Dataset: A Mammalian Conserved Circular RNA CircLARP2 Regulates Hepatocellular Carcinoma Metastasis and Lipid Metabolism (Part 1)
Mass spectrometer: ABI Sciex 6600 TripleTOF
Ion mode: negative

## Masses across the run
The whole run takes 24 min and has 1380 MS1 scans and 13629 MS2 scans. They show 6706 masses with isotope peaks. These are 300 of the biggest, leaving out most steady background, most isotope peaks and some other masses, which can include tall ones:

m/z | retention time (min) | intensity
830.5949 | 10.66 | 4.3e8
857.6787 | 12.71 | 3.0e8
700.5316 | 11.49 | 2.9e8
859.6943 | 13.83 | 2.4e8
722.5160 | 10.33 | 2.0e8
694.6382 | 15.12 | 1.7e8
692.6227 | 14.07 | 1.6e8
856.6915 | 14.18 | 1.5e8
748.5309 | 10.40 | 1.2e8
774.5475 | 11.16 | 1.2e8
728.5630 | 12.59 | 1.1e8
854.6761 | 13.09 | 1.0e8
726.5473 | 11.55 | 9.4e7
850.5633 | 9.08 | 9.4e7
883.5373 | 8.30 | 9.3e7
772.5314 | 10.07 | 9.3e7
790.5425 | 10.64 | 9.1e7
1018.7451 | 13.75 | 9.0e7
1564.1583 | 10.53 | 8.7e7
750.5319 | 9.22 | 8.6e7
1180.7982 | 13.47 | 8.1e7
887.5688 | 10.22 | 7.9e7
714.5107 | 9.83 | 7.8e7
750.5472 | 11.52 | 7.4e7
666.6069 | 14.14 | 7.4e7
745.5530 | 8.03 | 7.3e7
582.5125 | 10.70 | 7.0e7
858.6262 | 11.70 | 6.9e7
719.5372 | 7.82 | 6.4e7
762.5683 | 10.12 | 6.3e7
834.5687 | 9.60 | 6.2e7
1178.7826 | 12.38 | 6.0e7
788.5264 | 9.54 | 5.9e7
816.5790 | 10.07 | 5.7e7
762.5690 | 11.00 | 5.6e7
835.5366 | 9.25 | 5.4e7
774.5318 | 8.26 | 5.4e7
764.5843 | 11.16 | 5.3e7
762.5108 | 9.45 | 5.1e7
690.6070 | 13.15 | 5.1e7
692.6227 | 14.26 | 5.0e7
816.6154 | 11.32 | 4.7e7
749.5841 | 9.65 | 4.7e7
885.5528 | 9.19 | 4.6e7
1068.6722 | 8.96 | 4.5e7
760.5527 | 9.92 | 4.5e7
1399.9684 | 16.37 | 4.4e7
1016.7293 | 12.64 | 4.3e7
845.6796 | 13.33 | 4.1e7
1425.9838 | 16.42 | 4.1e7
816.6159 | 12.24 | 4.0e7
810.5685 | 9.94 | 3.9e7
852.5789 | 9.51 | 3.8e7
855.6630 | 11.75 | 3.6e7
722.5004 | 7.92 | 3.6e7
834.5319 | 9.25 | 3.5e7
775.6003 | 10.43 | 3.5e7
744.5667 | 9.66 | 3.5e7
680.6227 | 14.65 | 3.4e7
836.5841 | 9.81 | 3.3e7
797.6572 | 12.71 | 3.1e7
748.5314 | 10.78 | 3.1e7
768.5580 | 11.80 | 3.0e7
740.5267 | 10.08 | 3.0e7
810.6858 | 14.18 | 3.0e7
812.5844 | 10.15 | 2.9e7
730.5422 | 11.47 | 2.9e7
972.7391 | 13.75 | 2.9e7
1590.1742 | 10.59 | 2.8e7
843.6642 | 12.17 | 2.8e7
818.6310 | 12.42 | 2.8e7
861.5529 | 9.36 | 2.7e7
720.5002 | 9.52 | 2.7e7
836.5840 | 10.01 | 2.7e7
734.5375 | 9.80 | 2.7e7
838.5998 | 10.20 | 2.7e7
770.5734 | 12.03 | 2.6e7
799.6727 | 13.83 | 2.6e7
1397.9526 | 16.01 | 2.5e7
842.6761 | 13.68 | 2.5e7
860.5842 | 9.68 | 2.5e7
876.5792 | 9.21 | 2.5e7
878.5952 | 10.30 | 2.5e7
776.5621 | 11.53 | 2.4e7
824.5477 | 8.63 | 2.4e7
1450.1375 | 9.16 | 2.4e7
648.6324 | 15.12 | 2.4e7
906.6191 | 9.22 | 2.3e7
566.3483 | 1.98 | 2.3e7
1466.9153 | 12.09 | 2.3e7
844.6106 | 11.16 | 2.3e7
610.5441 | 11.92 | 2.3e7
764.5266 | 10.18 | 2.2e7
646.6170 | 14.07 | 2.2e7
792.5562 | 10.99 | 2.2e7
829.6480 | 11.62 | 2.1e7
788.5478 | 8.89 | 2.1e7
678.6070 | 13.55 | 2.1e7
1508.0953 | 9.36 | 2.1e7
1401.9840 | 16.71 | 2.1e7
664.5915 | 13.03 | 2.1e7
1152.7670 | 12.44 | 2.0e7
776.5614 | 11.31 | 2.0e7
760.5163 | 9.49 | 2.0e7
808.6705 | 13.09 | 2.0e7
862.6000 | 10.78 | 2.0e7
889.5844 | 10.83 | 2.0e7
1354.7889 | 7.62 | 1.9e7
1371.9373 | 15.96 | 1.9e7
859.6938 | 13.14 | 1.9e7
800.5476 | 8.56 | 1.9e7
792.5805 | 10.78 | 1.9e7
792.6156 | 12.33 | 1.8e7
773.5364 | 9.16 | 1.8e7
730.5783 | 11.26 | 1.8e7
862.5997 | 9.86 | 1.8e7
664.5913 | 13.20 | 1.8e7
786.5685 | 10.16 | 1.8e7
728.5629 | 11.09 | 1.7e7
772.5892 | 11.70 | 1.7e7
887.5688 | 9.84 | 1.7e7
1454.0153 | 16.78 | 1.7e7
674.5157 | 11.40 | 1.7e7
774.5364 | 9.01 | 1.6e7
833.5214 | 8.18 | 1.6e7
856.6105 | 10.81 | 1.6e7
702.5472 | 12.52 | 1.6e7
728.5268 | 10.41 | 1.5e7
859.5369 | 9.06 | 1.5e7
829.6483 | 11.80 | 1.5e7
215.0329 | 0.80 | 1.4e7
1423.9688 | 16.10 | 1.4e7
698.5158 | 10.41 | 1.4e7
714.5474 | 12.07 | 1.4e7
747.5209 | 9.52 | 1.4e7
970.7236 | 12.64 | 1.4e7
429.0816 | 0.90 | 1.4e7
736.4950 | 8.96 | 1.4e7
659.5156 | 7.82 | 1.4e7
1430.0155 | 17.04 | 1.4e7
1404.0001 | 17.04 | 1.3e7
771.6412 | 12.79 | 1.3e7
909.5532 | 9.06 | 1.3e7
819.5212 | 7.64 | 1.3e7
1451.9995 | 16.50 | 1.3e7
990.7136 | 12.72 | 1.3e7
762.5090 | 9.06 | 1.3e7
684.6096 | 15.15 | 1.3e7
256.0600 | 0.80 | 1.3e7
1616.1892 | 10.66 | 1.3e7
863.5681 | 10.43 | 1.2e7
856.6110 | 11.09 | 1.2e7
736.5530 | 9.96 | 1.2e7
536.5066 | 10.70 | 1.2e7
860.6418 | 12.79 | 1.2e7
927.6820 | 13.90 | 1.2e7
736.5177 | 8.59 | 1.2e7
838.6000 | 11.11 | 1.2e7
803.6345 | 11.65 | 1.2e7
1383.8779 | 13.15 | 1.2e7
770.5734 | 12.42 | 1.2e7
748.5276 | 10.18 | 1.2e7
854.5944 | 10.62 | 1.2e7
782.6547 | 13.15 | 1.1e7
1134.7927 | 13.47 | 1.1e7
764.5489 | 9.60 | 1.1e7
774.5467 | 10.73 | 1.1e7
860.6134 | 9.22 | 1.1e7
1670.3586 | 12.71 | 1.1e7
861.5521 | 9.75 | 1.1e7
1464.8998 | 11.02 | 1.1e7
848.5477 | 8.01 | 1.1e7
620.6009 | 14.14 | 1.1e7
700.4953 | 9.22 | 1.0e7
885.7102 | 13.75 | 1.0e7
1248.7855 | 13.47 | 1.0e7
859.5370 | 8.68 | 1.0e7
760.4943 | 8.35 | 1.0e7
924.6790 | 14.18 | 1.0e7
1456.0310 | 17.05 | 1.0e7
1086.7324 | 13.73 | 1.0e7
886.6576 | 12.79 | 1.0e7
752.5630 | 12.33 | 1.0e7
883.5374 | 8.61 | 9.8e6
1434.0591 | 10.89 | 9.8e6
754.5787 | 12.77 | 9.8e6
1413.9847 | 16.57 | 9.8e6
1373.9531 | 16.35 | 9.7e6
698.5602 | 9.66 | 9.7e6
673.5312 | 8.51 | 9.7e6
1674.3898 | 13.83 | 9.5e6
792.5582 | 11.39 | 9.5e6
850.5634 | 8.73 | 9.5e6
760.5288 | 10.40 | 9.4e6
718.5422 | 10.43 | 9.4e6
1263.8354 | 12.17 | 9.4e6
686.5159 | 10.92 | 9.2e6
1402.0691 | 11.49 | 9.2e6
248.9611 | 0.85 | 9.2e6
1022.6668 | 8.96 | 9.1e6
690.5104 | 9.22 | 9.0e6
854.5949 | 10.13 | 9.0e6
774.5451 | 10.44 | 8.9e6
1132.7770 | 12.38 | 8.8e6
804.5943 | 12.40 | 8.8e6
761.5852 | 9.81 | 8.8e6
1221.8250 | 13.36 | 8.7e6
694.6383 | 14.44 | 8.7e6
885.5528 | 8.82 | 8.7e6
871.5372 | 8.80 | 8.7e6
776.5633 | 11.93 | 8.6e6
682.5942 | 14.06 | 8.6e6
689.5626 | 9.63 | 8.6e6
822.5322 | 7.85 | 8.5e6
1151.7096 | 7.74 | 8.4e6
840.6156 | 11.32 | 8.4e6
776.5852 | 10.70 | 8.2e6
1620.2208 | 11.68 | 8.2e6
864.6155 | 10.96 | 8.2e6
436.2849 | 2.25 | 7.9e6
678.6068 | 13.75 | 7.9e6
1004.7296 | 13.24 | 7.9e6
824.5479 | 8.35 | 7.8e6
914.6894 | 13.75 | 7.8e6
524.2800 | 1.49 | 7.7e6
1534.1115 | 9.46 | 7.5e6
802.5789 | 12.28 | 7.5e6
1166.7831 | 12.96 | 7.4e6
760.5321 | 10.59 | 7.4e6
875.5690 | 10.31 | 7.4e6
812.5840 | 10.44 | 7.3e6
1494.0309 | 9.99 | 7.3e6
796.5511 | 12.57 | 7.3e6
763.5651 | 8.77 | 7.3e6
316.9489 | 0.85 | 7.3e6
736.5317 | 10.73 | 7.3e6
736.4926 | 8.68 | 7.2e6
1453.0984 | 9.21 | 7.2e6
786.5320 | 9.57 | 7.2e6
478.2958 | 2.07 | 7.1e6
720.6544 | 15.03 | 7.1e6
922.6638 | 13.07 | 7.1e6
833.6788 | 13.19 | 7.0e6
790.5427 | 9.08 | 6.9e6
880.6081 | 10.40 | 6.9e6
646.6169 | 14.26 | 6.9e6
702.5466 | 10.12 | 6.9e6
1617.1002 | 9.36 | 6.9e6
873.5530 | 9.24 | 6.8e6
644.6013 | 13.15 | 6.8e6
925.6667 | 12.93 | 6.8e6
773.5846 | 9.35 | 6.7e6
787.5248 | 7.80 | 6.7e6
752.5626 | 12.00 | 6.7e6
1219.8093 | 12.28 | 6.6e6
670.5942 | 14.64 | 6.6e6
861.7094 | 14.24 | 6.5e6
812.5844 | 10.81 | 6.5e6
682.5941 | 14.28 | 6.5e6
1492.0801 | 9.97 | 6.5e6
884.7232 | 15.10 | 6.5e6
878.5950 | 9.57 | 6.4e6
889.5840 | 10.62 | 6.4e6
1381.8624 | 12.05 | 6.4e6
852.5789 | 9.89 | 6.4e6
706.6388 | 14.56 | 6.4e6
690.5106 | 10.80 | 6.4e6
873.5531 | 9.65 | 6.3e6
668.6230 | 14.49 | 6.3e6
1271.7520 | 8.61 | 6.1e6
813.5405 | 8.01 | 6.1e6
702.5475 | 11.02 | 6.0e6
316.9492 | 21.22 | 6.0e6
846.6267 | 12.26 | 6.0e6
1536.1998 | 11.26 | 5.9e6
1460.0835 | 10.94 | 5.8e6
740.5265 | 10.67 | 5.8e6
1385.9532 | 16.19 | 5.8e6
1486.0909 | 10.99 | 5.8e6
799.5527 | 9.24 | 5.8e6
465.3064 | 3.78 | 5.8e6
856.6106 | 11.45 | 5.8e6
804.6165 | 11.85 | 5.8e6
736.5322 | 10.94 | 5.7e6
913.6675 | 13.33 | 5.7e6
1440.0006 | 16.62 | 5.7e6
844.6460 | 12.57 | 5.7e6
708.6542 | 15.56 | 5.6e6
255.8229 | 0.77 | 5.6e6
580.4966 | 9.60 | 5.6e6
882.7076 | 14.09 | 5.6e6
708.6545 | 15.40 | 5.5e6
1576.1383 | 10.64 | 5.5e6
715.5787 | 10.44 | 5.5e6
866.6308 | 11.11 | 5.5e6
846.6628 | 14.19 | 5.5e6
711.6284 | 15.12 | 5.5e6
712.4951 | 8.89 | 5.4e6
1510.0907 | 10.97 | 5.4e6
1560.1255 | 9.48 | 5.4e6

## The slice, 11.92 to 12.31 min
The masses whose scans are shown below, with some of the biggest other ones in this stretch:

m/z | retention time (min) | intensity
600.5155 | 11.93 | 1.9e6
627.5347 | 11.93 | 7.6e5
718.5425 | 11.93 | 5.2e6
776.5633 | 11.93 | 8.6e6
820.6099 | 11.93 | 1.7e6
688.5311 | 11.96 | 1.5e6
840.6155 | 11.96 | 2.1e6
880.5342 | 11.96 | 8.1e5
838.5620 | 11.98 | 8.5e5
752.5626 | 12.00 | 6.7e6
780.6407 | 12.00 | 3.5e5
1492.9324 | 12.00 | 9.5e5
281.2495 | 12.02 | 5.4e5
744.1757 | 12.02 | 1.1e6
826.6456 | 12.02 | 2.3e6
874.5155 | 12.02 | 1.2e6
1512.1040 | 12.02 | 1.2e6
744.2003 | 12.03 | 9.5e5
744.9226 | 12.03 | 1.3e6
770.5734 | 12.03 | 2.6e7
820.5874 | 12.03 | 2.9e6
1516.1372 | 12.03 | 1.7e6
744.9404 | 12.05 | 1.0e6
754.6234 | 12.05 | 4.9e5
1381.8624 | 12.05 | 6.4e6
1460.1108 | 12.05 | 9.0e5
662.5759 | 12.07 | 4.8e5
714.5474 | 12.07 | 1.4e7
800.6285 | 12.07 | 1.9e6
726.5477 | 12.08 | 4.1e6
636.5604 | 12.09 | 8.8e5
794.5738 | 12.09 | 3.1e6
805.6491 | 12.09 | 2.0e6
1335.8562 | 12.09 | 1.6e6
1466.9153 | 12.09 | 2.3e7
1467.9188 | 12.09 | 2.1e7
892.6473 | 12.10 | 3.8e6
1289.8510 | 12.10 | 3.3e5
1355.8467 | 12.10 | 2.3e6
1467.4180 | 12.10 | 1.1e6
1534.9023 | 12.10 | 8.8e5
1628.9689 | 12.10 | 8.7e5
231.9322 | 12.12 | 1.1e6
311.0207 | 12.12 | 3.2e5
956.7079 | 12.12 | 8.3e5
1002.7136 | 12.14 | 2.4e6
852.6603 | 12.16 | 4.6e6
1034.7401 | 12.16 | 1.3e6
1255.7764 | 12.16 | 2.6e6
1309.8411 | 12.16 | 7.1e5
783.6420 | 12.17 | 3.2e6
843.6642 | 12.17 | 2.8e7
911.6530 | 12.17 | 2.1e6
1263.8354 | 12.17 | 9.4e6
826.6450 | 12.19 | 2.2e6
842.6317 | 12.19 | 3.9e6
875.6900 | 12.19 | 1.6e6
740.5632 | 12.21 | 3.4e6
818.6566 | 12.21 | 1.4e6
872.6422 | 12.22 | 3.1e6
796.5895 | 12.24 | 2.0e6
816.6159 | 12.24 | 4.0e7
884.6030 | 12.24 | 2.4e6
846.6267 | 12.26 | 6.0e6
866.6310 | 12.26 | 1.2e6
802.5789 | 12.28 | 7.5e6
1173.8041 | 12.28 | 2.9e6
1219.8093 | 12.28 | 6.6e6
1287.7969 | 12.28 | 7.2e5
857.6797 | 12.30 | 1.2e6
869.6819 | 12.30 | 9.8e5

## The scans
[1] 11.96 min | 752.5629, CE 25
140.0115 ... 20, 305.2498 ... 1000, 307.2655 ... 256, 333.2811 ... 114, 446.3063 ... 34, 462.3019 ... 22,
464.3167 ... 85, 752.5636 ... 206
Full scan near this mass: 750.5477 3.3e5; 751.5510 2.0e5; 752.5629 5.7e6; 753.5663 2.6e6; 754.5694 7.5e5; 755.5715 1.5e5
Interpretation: Ion formula C43H79NO7P-; adduct and structure open. Likely class: Glycerophospholipids.
Annotated peaks: 752.5636: C43H79NO7P- (precursor) | 464.3167: C23H47NO6P- | 333.2811: C22H37O2- | 307.2655: C20H35O2- | 305.2498: C20H33O2-

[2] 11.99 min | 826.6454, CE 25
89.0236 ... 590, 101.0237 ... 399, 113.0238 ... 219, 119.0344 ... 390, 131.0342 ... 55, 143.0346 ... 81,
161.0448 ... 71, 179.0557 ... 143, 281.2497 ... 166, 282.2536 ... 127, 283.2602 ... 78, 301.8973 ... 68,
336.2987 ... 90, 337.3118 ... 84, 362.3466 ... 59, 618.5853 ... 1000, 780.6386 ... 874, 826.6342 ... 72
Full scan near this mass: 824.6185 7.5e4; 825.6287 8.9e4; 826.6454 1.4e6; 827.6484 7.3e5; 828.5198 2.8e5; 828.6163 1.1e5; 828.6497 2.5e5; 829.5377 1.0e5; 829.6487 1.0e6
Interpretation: Ion formula C47H88NO10-; adduct and structure open.
Annotated peaks: 826.6342: C47H88NO10- (precursor) | 780.6386: C46H86NO8- | 618.5853: C40H76NO3- | 337.3118: C22H41O2- | 281.2497: C18H33O2- | 179.0557: C6H11O6- | 143.0346: C6H7O4-

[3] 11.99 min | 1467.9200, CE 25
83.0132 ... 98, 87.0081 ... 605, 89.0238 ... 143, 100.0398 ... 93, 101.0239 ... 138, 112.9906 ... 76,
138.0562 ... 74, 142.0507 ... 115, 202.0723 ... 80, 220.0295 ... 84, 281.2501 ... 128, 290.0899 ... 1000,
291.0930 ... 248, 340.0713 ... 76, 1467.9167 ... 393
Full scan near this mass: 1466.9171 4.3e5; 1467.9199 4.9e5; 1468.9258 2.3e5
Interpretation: [M-H]- of C73H133N3O26; a weak lead is GM2 d20:1/22:0, CCCCCCCCCCCCCCCC=CC(O)C(COC1OC(CO)C(OC2OC(CO)C(OC3OC(CO)C(O)C(O)C3NC(C)=O)C(OC3(C(=O)O)CC(O)C(NC(C)=O)C(C(O)C(O)CO)O3)C2O)C(O)C1O)NC(=O)CCCCCCCCCCCCCCCCCCCCC or something close to it. Likely class: Sphingolipids. The selected precursor is its M+1 isotope peak.

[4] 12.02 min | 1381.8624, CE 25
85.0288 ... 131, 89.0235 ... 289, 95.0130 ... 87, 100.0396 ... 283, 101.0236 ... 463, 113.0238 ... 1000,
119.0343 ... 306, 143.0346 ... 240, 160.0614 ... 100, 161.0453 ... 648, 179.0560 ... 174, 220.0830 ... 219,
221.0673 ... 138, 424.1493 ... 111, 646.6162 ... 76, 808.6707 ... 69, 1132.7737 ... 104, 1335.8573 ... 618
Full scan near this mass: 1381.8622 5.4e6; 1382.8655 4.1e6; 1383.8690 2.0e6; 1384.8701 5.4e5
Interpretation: Ion formula C69H125N2O25-; adduct and structure open. Likely class: Sphingolipids.
Annotated peaks: 1335.8573: C68H123N2O23- | 221.0673: C8H13O7- | 220.0830: C8H14NO6- | 179.0560: C6H11O6- | 161.0453: C6H9O5- | 160.0614: C6H10NO4- | 143.0346: C6H7O4- | 113.0238: C5H5O3- | 85.0288: C4H5O2-

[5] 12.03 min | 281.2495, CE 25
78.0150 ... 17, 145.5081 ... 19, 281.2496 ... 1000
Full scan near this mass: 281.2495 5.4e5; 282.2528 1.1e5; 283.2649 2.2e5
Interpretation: Tentative composition C18H33O2-. A better scan would help confirm this.

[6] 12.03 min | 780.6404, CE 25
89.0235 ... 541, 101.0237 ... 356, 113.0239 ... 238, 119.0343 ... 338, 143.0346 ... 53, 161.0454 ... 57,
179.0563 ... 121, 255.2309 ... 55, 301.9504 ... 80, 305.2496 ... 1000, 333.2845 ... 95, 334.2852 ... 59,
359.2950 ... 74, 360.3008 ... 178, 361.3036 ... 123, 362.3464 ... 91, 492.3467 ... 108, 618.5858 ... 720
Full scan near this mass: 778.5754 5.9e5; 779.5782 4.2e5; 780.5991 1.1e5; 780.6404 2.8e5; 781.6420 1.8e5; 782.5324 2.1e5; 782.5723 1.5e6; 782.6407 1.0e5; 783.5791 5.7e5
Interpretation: Appears at about the same time as scan 2, whose fragments include this mass, so it may be a piece formed before the scan. From this scan alone: Ion C46H86NO8-, likely [M-H]- of C46H87NO8; structure open. A better scan would help confirm this.
Annotated peaks: 618.5858: C40H76NO3- | 492.3467: C29H48O6-• | 305.2496: C20H33O2- | 179.0563: C6H11O6- | 161.0454: C6H9O5- | 143.0346: C6H7O4- | 113.0239: C5H5O3-

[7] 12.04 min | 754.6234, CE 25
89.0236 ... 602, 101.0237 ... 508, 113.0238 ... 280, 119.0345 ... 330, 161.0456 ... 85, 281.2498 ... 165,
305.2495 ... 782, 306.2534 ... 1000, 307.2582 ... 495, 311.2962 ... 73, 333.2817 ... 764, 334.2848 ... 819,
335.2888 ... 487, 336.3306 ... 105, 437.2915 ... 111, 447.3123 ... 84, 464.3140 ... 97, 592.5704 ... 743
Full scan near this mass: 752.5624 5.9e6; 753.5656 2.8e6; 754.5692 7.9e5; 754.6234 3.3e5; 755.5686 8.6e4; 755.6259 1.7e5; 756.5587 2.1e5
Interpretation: Ion formula C44H84NO8-; adduct and structure open. The spectrum may be mixed.

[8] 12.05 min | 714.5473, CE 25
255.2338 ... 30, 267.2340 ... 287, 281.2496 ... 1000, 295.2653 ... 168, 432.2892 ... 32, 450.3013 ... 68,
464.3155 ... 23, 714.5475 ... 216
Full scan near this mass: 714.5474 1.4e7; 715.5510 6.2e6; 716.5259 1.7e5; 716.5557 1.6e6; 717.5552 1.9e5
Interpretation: Ion formula C40H77NO7P-; adduct and structure open. Likely class: Glycerophospholipids.
Annotated peaks: 714.5475: C40H77NO7P- (precursor) | 450.3013: C22H45NO6P- | 295.2653: C19H35O2- | 281.2496: C18H33O2- | 267.2340: C17H31O2-

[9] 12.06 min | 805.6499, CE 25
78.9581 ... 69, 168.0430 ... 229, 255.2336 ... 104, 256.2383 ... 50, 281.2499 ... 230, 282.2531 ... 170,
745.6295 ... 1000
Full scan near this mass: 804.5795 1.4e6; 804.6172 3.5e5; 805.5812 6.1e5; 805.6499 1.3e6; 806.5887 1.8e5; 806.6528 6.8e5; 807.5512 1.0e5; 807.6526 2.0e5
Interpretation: [M+HCOO]- of SM 38:0;O2, C43H89N2O6P (rule-based lipid annotation).
Annotated peaks: 281.2499: C18H33O2- | 255.2336: C16H31O2- | 168.0430: C4H11NO4P-

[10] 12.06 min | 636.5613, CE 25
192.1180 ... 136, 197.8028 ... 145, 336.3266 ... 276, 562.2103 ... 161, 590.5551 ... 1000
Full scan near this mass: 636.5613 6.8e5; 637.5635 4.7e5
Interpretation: Tentative composition C39H74NO5-. A better scan would help confirm this.
Annotated peaks: 590.5551: C38H72NO3-

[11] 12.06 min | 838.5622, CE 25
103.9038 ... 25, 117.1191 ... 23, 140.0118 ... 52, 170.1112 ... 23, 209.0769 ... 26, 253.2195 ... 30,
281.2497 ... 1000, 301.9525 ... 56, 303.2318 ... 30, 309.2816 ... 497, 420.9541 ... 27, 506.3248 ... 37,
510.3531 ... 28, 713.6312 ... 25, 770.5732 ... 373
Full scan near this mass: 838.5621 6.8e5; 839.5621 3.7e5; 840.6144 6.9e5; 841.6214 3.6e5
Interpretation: Tentatively the lipid PE 38:2 (C43H82NO8P, [M-H+HCOONa]-). This ion alone may not settle the call.
Annotated peaks: 770.5732: C43H81NO8P- | 309.2816: C20H37O2- | 281.2497: C18H33O2-

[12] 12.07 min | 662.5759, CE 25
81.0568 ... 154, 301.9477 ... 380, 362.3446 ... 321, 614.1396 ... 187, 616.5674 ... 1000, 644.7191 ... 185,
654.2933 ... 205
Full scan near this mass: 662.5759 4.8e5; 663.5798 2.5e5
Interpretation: Tentative composition C41H76NO5-. Likely class: Sphingolipids.
Annotated peaks: 616.5674: C40H74NO3- | 362.3446: C24H44NO-

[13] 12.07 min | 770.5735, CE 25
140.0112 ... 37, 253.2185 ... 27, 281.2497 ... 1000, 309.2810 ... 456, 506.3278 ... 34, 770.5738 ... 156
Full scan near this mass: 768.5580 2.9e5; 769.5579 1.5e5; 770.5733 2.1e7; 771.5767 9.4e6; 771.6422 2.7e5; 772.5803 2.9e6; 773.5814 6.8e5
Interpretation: Comes out with scan 11, and together they fit one molecule, C43H82NO8P, as [M-H+HCOONa]- there and [M-H]- here. phosphatidylethanolamine; PE 18:1_20:1; C43H82NO8P; [M-H]-.
Annotated peaks: 770.5738: C43H81NO8P- (precursor) | 309.2810: C20H37O2- | 281.2497: C18H33O2-

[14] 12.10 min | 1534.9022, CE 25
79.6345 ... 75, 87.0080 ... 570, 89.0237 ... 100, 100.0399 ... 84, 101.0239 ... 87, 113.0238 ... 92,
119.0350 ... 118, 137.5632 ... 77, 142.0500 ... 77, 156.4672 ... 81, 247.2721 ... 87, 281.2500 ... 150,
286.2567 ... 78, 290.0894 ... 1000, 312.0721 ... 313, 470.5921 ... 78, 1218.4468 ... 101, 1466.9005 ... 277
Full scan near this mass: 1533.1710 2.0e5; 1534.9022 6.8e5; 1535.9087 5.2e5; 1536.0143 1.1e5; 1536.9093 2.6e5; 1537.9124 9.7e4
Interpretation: [M-H+HCOONa]- of C73H133N3O26; a weak lead is GM2 d20:1/22:0, CCCCCCCCCCCCCCCC=CC(O)C(COC1OC(CO)C(OC2OC(CO)C(OC3OC(CO)C(O)C(O)C3NC(C)=O)C(OC3(C(=O)O)CC(O)C(NC(C)=O)C(C(O)C(O)CO)O3)C2O)C(O)C1O)NC(=O)CCCCCCCCCCCCCCCCCCCCC or something close to it. This ion alone may not settle the call.
Annotated peaks: 312.0721: C11H15NNaO8- | 290.0894: C11H16NO8- | 281.2500: C18H33O2- | 142.0500: C4H9NNaO3- | 119.0350: C4H7O4- | 101.0239: C4H5O3- | 100.0399: C4H6NO2-

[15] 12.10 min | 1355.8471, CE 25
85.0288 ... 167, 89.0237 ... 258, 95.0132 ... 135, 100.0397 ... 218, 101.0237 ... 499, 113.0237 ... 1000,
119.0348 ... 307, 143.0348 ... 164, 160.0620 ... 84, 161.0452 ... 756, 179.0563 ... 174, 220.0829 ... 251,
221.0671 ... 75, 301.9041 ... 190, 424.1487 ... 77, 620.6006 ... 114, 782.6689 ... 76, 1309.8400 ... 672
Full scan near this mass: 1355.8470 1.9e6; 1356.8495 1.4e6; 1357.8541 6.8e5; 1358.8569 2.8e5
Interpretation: Ion formula C67H123N2O25-; adduct and structure open. Likely class: Sphingolipids.
Annotated peaks: 1309.8400: C66H121N2O23- | 221.0671: C8H13O7- | 220.0829: C8H14NO6- | 179.0563: C6H11O6- | 161.0452: C6H9O5- | 160.0620: C6H10NO4- | 143.0348: C6H7O4- | 119.0348: C4H7O4- | 95.0132: C5H3O2- | 89.0237: C3H5O3- | 85.0288: C4H5O2-

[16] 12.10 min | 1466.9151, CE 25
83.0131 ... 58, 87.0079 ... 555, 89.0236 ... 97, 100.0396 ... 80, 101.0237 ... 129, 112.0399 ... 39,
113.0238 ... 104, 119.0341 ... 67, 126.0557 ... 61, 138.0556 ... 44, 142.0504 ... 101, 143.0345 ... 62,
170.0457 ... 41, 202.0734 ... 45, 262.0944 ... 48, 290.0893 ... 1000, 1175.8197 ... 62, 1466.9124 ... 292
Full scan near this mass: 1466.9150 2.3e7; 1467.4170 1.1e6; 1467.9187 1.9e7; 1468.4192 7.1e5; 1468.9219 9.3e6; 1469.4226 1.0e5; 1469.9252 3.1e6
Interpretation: Appears at about the same time as scan 14, and the two masses fit one molecule, C73H133N3O26, as [M-H+HCOONa]- there and [M-H]- here. [M-H]- of C73H133N3O26; a weak lead is GM2 d20:1/22:0, CCCCCCCCCCCCCCCC=CC(O)C(COC1OC(CO)C(OC2OC(CO)C(OC3OC(CO)C(O)C(O)C3NC(C)=O)C(OC3(C(=O)O)CC(O)C(NC(C)=O)C(C(O)C(O)CO)O3)C2O)C(O)C1O)NC(=O)CCCCCCCCCCCCCCCCCCCCC or something close to it. Likely class: Sphingolipids.
Annotated peaks: 1466.9124: C73H132N3O26- (precursor) | 290.0893: C11H16NO8- | 262.0944: C10H16NO7- | 202.0734: C8H12NO5- | 170.0457: C7H8NO4- | 143.0345: C6H7O4- | 142.0504: C6H8NO3- | 138.0556: C7H8NO2- | 126.0557: C6H8NO2- | 113.0238: C3H3N3O2-•

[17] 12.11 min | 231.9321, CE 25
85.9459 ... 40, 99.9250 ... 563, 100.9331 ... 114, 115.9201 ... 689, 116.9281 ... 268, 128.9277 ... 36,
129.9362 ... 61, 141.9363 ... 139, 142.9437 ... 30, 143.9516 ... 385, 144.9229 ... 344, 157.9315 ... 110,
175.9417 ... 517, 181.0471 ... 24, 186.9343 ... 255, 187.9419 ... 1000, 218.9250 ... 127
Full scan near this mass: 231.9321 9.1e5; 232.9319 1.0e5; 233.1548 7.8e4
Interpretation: Likely inorganic or metal-containing ion.

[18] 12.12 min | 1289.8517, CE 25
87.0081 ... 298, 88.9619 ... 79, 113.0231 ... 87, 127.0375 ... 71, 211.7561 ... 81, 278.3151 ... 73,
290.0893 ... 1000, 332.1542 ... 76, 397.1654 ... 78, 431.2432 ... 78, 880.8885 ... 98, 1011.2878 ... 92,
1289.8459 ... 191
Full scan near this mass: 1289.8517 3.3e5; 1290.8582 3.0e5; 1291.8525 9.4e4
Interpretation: [M-H]- of C67H122N2O21; a weak lead is GM3 d18:1/26:1, CCCCCCCCC=CCCCCCCCCCCCCCCCC(=O)NC(COC1OC(CO)C(OC2OC(CO)C(O)C(OC3(C(=O)O)CC(O)C(NC(C)=O)C(C(O)C(O)CO)O3)C2O)C(O)C1O)C(O)C=CCCCCCCCCCCCCC or something close to it.
Chance of each structure for C67H122N2O21 [M-H]-: GM3 d18:1/26:1, CCCCCCCCC=CCCCCCCCCCCCCCCCC(=O)NC(COC1OC(CO)C(OC2OC(CO)C(O)C(OC3(C(=O)O)CC(O)C(NC(C)=O)C(C(O)C(O)CO)O3)C2O)C(O)C1O)C(O)C=CCCCCCCCCCCCCC (0.34) | GM3 d20:1/24:1, CCCCCCCCC=CCCCCCCCCCCCCCC(=O)NC(COC1OC(CO)C(OC2OC(CO)C(O)C(OC3(C(=O)O)CC(O)C(NC(C)=O)C(C(O)C(O)CO)O3)C2O)C(O)C1O)C(O)C=CCCCCCCCCCCCCCCC (0.17) | CCCCCC=CC=CCCCCCCCCC(=O)NC(COC1OC(CO)C(OC2OC(CO)C(O)C(OC3(C(=O)O)CC(O)C(NC(C)=O)C(C(O)C(O)CO)O3)C2O)C(O)C1O)C(O)CCCCCCCCCCCCCCCCCCCCCCC (0.05) | CCC=CCC=CCCCCCCCCCCCCCCCCC(=O)NC(COC1OC(CO)C(OC2OC(CO)C(O)C(OC3(C(=O)O)CC(O)C(NC(C)=O)C(C(O)C(O)CO)O3)C2O)C(O)C1O)C(O)CCCCCCCCCCCCCCCCC (0.03) | not listed (0.41)
Annotated peaks: 1289.8459: C67H121N2O21- (precursor) | 880.8885: C60H114NO2- | 290.0893: C11H16NO8- | 87.0081: C3H3O3-

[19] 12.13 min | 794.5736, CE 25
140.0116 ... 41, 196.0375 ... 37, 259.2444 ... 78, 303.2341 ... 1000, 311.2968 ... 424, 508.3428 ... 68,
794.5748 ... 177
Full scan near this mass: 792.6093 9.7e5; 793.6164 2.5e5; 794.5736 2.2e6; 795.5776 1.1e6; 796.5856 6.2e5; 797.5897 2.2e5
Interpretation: phosphatidylethanolamine; PE 20:0_20:4; C45H82NO8P; [M-H]-.
Annotated peaks: 794.5748: C45H81NO8P- (precursor) | 508.3428: C25H51NO7P- | 311.2968: C20H39O2- | 303.2341: C20H31O2- | 259.2444: C19H31- | 140.0116: C2H7NO4P-

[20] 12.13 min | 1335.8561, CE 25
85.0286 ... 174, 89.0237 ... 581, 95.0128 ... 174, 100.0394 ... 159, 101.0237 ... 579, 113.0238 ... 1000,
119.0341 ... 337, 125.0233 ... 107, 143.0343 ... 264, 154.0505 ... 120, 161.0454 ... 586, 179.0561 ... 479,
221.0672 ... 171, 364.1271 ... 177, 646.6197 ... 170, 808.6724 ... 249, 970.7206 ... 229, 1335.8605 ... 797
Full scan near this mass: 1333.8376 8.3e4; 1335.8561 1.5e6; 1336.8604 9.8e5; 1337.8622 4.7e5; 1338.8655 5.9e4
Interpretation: Appears at about the same time as scan 18, and together they fit one molecule, C67H122N2O21, as [M-H]- there and [M+HCOO]- here. That would make the ion C68H123N2O23-.
Annotated peaks: 1335.8605: C68H123N2O23- (precursor) | 221.0672: C8H13O7- | 179.0561: C6H11O6- | 161.0454: C6H9O5- | 154.0505: C7H8NO3- | 113.0238: C5H5O3- | 101.0237: C4H5O3-

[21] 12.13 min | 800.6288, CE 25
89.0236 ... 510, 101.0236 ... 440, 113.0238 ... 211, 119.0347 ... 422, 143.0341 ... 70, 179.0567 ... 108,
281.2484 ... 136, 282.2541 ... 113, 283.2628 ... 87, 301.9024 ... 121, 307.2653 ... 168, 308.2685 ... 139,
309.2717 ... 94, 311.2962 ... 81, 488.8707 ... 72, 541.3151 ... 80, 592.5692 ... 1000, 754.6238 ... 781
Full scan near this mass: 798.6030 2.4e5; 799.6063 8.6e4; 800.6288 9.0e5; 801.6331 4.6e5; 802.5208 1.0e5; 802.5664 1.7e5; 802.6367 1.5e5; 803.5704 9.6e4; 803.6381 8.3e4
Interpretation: Ion formula C45H86NO10-; adduct and structure open.
Annotated peaks: 754.6238: C44H84NO8- | 592.5692: C38H74NO3- | 311.2962: C20H39O2- | 307.2653: C20H35O2- | 179.0567: C6H11O6- | 119.0347: C4H7O4- | 113.0238: C5H5O3-

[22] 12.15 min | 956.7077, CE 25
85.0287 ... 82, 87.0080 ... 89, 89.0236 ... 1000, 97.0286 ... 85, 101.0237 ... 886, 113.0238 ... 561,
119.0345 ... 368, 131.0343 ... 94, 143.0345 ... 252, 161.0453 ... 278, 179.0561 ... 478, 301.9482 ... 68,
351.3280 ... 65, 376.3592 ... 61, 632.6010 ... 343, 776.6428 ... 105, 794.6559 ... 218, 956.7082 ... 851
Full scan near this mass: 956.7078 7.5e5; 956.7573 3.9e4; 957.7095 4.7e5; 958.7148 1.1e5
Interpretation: Ion formula C53H98NO13-; adduct and structure open. Likely class: Sphingolipids.
Annotated peaks: 956.7082: C53H98NO13- (precursor) | 794.6559: C47H88NO8- | 776.6428: C47H86NO7- | 632.6010: C41H78NO3- | 376.3592: C25H46NO- | 351.3280: C23H43O2- | 179.0561: C6H11O6- | 161.0453: C6H9O5- | 143.0345: C6H7O4- | 119.0345: C4H7O4- | 113.0238: C5H5O3-

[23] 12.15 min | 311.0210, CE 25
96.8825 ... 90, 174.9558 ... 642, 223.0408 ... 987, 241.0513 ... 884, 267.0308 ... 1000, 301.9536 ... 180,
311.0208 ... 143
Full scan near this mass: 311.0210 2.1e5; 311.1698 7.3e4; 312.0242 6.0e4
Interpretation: Ion C16H7O7-, likely [M-H]- of C16H8O7; structure open.
Chance of each structure for C16H8O7 [M-H]-: 5-hydroxyanthraquinone-1,3-dicarboxylic acid, O=C(O)c1cc(C(=O)O)c2c(c1)C(=O)c1c(O)cccc1C2=O (0.11) | not listed (0.89)

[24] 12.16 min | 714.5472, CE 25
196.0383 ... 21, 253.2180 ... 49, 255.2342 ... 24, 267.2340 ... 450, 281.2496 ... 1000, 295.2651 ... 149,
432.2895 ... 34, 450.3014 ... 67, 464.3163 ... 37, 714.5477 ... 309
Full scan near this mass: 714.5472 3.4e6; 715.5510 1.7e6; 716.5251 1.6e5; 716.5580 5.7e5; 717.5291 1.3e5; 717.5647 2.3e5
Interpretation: Ion formula C40H77NO7P-; adduct and structure open. Likely class: Glycerophospholipids.
Annotated peaks: 714.5477: C40H77NO7P- (precursor) | 450.3014: C22H45NO6P- | 295.2651: C19H35O2- | 281.2496: C18H33O2- | 267.2340: C17H31O2- | 253.2180: C16H29O2-

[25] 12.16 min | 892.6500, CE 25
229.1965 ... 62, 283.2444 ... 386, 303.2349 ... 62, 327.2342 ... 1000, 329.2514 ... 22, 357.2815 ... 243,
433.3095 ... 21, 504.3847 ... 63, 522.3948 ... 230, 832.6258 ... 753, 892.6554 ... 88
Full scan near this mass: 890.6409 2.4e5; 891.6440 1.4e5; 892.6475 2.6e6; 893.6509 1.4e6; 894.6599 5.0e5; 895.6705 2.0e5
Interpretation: Likely the lipid PC O-42:6 (C50H90NO7P, [M+HCOO]-).
Annotated peaks: 892.6554: C51H91NO9P- (precursor) | 832.6258: C49H87NO7P- | 522.3948: C27H57NO6P- | 504.3847: C27H55NO5P- | 357.2815: C24H37O2- | 327.2342: C22H31O2- | 303.2349: C20H31O2- | 283.2444: C21H31- | 229.1965: C17H25-

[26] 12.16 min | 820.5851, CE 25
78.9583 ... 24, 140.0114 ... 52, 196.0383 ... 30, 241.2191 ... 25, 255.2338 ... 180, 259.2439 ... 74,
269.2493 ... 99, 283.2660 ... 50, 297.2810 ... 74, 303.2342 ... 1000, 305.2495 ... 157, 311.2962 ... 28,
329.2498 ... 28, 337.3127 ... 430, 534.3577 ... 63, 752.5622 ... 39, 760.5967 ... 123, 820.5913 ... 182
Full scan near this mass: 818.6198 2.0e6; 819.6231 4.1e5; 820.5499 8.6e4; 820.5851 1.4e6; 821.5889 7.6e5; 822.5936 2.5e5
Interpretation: Ion C47H83NO8P-, likely [M-H]- of C47H84NO8P; structure open. Likely class: Glycerophospholipids.
Annotated peaks: 820.5913: C47H83NO8P- (precursor) | 534.3577: C27H53NO7P- | 337.3127: C22H41O2- | 305.2495: C20H33O2- | 303.2342: C20H31O2- | 297.2810: C19H37O2- | 283.2660: C18H35O2- | 269.2493: C17H33O2- | 259.2439: C19H31- | 255.2338: C16H31O2- | 140.0114: C2H7NO4P-

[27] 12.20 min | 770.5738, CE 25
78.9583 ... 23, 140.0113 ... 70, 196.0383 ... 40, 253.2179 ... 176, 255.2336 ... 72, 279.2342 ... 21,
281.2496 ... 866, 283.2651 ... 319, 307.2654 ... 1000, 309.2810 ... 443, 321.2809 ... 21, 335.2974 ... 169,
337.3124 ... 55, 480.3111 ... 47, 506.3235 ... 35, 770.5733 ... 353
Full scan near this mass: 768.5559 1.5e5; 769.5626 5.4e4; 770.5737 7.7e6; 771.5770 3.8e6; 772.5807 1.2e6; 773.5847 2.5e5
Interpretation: Elutes with scan 11, and the two masses fit one molecule, C43H82NO8P, as [M-H+HCOONa]- there and [M-H]- here. Fragments are those of a phosphatidylethanolamine. Mass fits PE 38:2, C43H82NO8P, as [M-H]-.
Annotated peaks: 770.5733: C43H81NO8P- (precursor) | 480.3111: C23H47NO7P- | 337.3124: C22H41O2- | 335.2974: C22H39O2- | 309.2810: C20H37O2- | 307.2654: C20H35O2- | 283.2651: C18H35O2- | 281.2496: C18H33O2- | 255.2336: C16H31O2- | 253.2179: C16H29O2-

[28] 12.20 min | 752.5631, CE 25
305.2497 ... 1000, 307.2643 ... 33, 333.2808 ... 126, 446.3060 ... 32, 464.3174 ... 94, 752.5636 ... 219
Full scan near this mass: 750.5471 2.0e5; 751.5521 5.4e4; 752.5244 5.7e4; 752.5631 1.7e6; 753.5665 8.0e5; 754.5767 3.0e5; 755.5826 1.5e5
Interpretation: Ion C43H79NO7P-, likely [M-H]- of C43H80NO7P; structure open. Likely class: Glycerophospholipids.
Annotated peaks: 752.5636: C43H79NO7P- (precursor) | 464.3174: C23H47NO6P- | 333.2808: C22H37O2- | 305.2497: C20H33O2-

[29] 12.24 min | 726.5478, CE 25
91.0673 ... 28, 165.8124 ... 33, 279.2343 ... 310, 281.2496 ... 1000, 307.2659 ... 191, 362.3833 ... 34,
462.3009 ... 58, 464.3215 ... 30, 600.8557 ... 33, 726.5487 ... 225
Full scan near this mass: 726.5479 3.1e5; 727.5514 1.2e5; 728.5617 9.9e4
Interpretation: Ion C41H77NO7P-, likely [M-H]- of C41H78NO7P; structure open. Likely class: Glycerophospholipids.
Annotated peaks: 726.5487: C41H77NO7P- (precursor) | 462.3009: C23H45NO6P- | 307.2659: C20H35O2- | 281.2496: C18H33O2- | 279.2343: C18H31O2-

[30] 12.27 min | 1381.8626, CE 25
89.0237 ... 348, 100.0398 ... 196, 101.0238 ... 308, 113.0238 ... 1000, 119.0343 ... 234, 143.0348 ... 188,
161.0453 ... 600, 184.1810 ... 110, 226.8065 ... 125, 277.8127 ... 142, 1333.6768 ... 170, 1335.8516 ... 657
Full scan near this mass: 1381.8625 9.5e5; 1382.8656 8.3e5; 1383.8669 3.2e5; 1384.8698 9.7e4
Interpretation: Ion formula C69H125N2O25-; adduct and structure open. Likely class: Sphingolipids.
Annotated peaks: 161.0453: C6H9O5- | 143.0348: C6H7O4- | 113.0238: C5H5O3- | 101.0238: C4H5O3- | 100.0398: C4H6NO2-

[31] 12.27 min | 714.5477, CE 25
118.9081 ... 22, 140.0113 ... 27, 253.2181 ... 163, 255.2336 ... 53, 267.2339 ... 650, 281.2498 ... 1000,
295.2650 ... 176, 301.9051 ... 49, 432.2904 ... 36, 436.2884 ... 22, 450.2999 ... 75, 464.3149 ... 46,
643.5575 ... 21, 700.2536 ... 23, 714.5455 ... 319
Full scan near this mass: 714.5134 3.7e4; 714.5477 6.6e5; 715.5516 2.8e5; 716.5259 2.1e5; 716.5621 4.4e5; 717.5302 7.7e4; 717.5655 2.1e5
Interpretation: Ion C40H77NO7P-, likely [M-H]- of C40H78NO7P; structure open. Likely class: Glycerophospholipids.
Annotated peaks: 714.5455: C40H77NO7P- (precursor) | 464.3149: C23H47NO6P- | 450.2999: C22H45NO6P- | 295.2650: C19H35O2- | 281.2498: C18H33O2- | 267.2339: C17H31O2- | 255.2336: C16H31O2- | 253.2181: C16H29O2-

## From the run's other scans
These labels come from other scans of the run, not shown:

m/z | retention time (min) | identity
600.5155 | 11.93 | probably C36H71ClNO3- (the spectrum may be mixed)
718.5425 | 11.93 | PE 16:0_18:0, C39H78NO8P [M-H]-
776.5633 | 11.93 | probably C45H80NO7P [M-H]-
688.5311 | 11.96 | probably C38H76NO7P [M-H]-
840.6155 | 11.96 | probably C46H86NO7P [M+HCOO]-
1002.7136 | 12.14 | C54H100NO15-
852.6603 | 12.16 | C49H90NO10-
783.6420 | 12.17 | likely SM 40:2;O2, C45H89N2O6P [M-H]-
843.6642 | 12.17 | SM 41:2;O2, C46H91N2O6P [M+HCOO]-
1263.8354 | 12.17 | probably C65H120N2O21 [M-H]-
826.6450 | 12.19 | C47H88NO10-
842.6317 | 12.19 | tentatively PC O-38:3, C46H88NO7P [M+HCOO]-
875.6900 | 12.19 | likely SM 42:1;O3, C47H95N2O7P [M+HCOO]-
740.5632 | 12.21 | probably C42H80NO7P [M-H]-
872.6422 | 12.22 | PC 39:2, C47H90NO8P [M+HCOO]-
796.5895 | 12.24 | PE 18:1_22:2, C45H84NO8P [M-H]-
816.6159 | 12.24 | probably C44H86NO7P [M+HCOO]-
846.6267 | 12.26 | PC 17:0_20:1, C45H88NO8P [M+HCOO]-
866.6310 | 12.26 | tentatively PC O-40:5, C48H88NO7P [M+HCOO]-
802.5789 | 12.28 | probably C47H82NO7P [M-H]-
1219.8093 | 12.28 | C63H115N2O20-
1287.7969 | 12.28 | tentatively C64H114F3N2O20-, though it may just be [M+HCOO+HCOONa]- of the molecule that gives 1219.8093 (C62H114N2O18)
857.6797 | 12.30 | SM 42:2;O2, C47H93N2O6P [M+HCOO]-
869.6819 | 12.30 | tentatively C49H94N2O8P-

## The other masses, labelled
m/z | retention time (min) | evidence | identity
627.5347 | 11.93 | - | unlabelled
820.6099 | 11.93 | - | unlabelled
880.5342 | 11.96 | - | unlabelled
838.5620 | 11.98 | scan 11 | tentatively PE 38:2, C43H82NO8P [M-H+HCOONa]-
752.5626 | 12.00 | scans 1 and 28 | probably C43H80NO7P [M-H]-
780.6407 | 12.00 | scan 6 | probably C46H87NO8 [M-H]-
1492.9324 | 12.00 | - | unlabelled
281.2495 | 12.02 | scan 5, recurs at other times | tentatively C18H33O2- (perhaps background, or a peak's tail)
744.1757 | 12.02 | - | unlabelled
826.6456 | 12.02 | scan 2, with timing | probably [M+HCOO]- of the molecule that gives 780.6407 (C46H87NO8)
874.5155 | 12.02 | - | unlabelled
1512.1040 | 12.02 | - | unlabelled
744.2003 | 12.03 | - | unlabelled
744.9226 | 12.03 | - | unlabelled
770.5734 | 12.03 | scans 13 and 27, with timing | probably [M-H]- of the molecule that gives 838.5620 (tentatively PE 38:2)
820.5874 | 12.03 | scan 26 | probably C47H84NO8P [M-H]-
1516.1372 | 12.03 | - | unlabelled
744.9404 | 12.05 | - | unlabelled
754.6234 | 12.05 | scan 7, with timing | C44H84NO8-, probably an in-source fragment of the molecule that gives 800.6285 (C45H86NO10-)
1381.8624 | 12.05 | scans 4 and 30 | C69H125N2O25-
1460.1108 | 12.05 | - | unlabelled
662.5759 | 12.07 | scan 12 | tentatively C41H76NO5-
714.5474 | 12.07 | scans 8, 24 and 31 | probably C40H78NO7P [M-H]-
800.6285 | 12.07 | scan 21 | C45H86NO10-
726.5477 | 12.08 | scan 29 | probably C41H78NO7P [M-H]-
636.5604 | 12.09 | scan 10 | tentatively C39H74NO5-
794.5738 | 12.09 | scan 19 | PE 20:0_20:4, C45H82NO8P [M-H]-
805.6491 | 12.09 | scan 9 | SM 38:0;O2, C43H89N2O6P [M+HCOO]-
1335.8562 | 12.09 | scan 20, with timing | probably [M+HCOO]- of the molecule that gives 1289.8510 (tentatively GM3 d18:1/26:1 or an isomer)
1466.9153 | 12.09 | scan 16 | tentatively GM2 d20:1/22:0 or an isomer, C73H133N3O26 [M-H]-
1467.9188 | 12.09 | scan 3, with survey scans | probably an isotope peak of 1466.9153
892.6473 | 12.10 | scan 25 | likely PC O-42:6, C50H90NO7P [M+HCOO]-
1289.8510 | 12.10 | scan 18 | tentatively GM3 d18:1/26:1 or an isomer, C67H122N2O21 [M-H]-
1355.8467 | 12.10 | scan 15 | C67H123N2O25-
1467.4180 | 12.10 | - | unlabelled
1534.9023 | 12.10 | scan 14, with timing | probably [M-H+HCOONa]- of the molecule that gives 1466.9153 (tentatively GM2 d20:1/22:0 or an isomer)
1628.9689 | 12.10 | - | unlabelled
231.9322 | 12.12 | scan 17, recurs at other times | probably an inorganic or metal-containing ion (perhaps background, or a peak's tail)
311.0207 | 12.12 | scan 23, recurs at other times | probably C16H8O7 [M-H]- (perhaps background, or a peak's tail)
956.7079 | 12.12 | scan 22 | C53H98NO13-
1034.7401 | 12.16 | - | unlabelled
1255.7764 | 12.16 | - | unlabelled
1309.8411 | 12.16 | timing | probably [M+HCOO]- of the molecule that gives 1263.8354 (C65H120N2O21)
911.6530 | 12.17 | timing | probably [M+HCOO+HCOONa]- of the molecule that gives 843.6642 (SM 41:2;O2)
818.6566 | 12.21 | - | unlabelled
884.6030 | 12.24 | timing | probably [M+HCOO+HCOONa]- of the molecule that gives 816.6159 (C44H86NO7P)
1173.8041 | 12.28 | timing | probably [M-H]- of the molecule that gives 1219.8093 (C62H114N2O18)

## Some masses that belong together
- At 11.98 min, 2 masses probably come from one molecule, tentatively PE 38:2 (C43H82NO8P): 838.5620 [M-H+HCOONa]- and 770.5734 [M-H]-.
- At 12.00 min, 2 masses probably come from one molecule, C46H87NO8: 780.6407 [M-H]- and 826.6456 [M+HCOO]-.
- At 12.09 min, 2 masses probably come from one molecule, tentatively GM2 d20:1/22:0 or an isomer (C73H133N3O26): 1466.9153 [M-H]- and 1534.9023 [M-H+HCOONa]-.
- At 12.10 min, 2 masses probably come from one molecule, tentatively GM3 d18:1/26:1 or an isomer (C67H122N2O21): 1289.8510 [M-H]- and 1335.8562 [M+HCOO]-.
- At 12.17 min, 2 masses probably come from one molecule, SM 41:2;O2 (C46H91N2O6P): 843.6642 [M+HCOO]- and 911.6530 [M+HCOO+HCOONa]-.
- At 12.17 min, 2 masses probably come from one molecule, C65H120N2O21: 1263.8354 [M-H]- and 1309.8411 [M+HCOO]-.
- At 12.24 min, 2 masses probably come from one molecule, C44H86NO7P: 816.6159 [M+HCOO]- and 884.6030 [M+HCOO+HCOONa]-.
- At 12.28 min, 2 masses probably come from one molecule, C62H114N2O18: 1219.8093 [M+HCOO]- and 1173.8041 [M-H]-.